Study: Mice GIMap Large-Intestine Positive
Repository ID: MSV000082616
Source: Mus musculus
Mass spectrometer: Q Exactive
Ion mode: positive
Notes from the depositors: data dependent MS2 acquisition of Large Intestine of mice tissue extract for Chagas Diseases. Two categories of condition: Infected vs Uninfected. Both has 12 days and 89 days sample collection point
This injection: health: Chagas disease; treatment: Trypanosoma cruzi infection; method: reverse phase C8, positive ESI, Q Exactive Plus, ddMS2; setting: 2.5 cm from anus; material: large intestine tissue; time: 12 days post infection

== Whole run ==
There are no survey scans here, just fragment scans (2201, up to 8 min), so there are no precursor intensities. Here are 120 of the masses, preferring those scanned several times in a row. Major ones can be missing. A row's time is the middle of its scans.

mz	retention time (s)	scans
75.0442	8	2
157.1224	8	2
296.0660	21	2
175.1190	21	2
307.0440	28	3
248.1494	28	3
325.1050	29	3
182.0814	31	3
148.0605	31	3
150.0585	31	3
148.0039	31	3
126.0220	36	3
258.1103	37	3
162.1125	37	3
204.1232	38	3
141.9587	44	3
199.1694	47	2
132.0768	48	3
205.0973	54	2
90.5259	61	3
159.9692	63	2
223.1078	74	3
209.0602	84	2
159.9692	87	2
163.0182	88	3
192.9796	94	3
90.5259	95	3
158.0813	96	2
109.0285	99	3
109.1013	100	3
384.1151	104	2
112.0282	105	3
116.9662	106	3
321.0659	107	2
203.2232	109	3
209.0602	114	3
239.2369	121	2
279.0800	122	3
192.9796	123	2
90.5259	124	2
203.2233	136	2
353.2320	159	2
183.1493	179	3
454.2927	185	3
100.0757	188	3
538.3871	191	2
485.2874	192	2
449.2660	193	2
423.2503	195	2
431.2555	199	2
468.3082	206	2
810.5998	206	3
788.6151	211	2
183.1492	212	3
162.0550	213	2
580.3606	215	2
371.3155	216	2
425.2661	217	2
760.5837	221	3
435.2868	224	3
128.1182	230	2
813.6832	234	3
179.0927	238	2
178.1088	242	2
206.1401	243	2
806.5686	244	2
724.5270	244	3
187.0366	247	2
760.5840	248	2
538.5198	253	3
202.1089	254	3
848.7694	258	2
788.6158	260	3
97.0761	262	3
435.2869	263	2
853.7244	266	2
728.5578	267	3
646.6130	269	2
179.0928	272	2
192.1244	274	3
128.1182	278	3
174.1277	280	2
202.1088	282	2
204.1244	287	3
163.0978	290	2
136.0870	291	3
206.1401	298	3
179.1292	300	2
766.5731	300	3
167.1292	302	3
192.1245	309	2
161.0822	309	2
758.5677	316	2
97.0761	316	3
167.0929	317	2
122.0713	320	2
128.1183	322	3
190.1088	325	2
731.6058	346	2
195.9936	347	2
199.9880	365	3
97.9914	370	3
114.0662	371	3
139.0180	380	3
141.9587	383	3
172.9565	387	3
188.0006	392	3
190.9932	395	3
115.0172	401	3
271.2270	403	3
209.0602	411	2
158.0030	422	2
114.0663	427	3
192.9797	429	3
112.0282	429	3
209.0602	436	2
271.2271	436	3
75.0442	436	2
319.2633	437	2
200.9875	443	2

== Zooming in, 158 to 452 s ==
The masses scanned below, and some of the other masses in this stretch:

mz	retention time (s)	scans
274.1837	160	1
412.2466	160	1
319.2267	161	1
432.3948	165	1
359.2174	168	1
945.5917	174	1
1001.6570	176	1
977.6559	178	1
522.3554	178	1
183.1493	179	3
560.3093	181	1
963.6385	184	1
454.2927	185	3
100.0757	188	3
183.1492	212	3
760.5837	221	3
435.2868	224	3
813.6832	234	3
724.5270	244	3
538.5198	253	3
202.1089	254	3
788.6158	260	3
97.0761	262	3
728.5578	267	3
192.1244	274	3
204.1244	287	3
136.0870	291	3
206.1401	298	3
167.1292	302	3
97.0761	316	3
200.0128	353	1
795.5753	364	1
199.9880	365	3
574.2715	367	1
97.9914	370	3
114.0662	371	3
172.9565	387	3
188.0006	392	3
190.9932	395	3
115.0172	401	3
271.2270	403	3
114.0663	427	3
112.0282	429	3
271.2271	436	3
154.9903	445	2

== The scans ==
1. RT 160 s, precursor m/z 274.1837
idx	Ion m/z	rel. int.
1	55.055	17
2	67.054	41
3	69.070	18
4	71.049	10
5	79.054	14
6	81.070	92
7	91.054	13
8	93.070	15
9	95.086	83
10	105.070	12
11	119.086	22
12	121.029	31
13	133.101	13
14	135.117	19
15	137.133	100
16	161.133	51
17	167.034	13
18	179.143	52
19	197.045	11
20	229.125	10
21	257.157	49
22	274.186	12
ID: Ion formula C14H28NO2S+; adduct and structure open. Confidence 0.96.

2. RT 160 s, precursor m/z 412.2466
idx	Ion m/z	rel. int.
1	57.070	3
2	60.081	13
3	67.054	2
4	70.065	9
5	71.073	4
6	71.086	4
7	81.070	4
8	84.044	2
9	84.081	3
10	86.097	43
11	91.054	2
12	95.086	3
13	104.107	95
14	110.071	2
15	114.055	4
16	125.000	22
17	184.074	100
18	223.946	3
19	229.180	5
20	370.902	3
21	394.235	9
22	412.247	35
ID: Level 3: LPC 10:0 | C18H38NO7P | [M+H]+. Branching and the place of the chain on the backbone are not determined.

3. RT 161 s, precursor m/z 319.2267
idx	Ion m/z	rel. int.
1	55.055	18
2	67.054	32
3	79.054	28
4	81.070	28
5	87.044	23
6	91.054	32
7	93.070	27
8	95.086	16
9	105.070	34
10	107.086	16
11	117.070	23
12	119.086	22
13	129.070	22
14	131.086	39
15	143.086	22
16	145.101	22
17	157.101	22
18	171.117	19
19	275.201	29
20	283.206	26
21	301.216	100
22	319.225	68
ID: Ion formula C20H31O3+; adduct and structure open. Confidence 1.00.

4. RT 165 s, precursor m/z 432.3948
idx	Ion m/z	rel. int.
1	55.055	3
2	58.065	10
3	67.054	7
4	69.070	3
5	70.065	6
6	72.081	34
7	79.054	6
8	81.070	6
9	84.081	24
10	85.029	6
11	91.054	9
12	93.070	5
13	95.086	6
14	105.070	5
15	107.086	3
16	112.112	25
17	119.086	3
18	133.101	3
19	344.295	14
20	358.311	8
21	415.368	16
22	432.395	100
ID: Likely formula C27H49N3O ([M+H]+, ion C27H50N3O+). Confidence 1.00. Class: Carboxylic acids and derivatives.

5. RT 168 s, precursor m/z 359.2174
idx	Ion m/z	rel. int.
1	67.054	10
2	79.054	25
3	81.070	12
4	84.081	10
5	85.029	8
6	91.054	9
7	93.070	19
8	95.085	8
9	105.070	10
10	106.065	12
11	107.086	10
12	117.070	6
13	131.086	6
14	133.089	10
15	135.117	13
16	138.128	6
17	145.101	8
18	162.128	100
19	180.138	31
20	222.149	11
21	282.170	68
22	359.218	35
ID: Likely formula C17H27NO6 ([M+NH4]+, ion C17H31N2O6+). Confidence 0.74.

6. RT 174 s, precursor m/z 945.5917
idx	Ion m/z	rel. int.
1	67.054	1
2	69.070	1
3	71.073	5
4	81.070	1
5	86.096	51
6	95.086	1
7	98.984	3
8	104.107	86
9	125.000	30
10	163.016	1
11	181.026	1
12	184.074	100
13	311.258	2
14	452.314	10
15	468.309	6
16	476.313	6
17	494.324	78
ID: Small ions: 104.107 C5H14NO+, 86.096 C5H12N+.

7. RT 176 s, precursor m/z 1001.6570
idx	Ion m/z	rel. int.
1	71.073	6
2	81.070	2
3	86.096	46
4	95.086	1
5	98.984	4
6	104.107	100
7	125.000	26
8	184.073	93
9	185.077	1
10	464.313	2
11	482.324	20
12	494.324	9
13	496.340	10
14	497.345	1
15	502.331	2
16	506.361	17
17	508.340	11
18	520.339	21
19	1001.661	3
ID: Small ions: 104.107 C5H14NO+, 86.096 C5H12N+.

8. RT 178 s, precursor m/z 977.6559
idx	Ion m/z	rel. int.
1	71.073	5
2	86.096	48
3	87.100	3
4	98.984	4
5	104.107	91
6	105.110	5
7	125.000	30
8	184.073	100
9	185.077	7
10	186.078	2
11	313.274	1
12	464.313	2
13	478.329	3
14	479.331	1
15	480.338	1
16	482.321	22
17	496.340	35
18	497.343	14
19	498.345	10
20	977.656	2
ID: Small ions: 104.107 C5H14NO+, 86.096 C5H12N+.

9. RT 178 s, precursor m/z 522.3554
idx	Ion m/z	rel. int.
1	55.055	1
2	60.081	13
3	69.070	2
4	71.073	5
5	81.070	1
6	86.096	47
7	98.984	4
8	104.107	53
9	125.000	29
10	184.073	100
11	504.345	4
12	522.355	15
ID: LPC 18:1, C26H52NO7P, [M+H]+; lysophosphatidylcholine by its class-specific fragments. Double-bond position and branching are not determined.

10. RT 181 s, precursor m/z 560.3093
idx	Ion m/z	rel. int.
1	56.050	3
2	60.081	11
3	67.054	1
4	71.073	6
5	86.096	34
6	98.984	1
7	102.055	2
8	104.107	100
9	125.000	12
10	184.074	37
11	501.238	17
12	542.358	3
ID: Elutes with scan 9, and together they fit one molecule, C26H52NO7P, as [M+H]+ there and [M+K]+ here. Precursor loses C3H9N to 501.238. Likely the lipid LPC 18:1 (C26H52NO7P, [M+K]+). Confidence 0.87.

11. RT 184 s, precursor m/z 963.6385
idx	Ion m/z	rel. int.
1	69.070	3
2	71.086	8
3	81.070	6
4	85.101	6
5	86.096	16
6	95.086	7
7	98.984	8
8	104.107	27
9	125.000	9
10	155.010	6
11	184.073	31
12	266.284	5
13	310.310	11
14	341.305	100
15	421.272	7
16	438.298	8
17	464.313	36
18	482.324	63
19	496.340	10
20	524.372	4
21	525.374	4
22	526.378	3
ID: Best ion formula, uncertain: C46H97N2O14P2+. Confidence 0.87. Class: Glycerophospholipids.

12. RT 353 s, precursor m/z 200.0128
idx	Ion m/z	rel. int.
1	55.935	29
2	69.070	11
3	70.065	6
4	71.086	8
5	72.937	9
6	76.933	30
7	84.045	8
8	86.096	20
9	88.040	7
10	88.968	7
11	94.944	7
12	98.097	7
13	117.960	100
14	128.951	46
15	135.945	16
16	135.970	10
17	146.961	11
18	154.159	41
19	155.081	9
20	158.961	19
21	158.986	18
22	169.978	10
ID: Reads as inorganic or metal-containing ion. Confidence 0.80.

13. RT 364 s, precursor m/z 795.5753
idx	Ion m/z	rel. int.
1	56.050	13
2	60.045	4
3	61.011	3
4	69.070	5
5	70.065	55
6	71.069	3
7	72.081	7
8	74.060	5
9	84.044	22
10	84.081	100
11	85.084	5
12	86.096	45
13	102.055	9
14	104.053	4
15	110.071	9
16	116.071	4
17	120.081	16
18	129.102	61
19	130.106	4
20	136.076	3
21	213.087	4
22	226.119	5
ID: Small ions: 129.102 C6H13N2O+, 86.096 C5H12N+, 84.081 C5H10N+, 84.044 C4H6NO+, 70.065 C4H8N+.

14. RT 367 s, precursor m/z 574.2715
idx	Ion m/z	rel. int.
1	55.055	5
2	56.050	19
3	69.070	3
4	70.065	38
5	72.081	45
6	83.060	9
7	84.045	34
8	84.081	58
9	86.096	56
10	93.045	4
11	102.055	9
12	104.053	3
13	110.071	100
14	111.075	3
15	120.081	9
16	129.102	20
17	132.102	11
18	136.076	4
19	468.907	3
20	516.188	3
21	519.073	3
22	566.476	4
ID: Small ions: 110.071 C5H8N3+, 86.096 C5H12N+, 84.081 C5H10N+, 72.081 C4H10N+, 70.065 C4H8N+. Ranked ion formulas (unconfirmed): C24H40N5O11+, score 0.13.

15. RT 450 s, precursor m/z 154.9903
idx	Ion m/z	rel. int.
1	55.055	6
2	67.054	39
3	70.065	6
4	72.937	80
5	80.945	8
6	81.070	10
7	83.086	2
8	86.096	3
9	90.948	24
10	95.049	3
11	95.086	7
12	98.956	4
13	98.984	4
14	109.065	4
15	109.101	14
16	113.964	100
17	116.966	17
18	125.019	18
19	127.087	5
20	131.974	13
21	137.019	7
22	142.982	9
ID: Probably not a sample metabolite as such: iron adduct ion, FeC4H7N2O+. Confidence 0.91.

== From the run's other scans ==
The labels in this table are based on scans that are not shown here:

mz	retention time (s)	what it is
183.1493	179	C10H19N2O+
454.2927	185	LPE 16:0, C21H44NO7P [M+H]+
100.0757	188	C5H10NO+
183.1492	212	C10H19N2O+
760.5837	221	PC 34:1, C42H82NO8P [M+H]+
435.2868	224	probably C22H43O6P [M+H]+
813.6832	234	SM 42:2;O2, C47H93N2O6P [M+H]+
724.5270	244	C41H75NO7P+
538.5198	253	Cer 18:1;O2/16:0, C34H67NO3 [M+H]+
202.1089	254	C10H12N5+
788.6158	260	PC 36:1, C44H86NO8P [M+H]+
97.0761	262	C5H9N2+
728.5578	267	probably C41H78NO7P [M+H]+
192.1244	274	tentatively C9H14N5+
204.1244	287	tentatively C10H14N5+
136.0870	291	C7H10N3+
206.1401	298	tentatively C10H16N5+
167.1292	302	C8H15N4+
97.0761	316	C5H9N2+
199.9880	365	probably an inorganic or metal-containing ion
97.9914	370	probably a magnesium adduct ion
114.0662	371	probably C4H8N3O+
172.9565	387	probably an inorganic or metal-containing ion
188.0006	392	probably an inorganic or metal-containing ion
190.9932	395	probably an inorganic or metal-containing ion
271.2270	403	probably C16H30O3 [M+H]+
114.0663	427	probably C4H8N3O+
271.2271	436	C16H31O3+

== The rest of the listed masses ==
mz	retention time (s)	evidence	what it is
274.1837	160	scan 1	C14H28NO2S+
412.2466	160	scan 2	LPC 10:0, C18H38NO7P [M+H]+
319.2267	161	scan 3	C20H31O3+
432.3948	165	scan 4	probably C27H49N3O [M+H]+
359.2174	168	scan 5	probably C17H27NO6 [M+NH4]+
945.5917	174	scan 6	unknown
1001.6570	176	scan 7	unknown
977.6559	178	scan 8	unknown
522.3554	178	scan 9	LPC 18:1, C26H52NO7P [M+H]+
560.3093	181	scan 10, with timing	probably [M+K]+ of the molecule that gives 522.3554 (LPC 18:1)
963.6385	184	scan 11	tentatively C46H97N2O14P2+
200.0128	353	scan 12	probably an inorganic or metal-containing ion
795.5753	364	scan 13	unknown
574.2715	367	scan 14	unknown
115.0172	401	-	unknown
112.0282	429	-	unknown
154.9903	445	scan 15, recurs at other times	probably an iron adduct ion (perhaps background, or a peak's tail)

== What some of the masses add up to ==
- At 178 s, 2 masses probably come from one molecule, LPC 18:1 (C26H52NO7P): 522.3554 [M+H]+ and 560.3093 [M+K]+.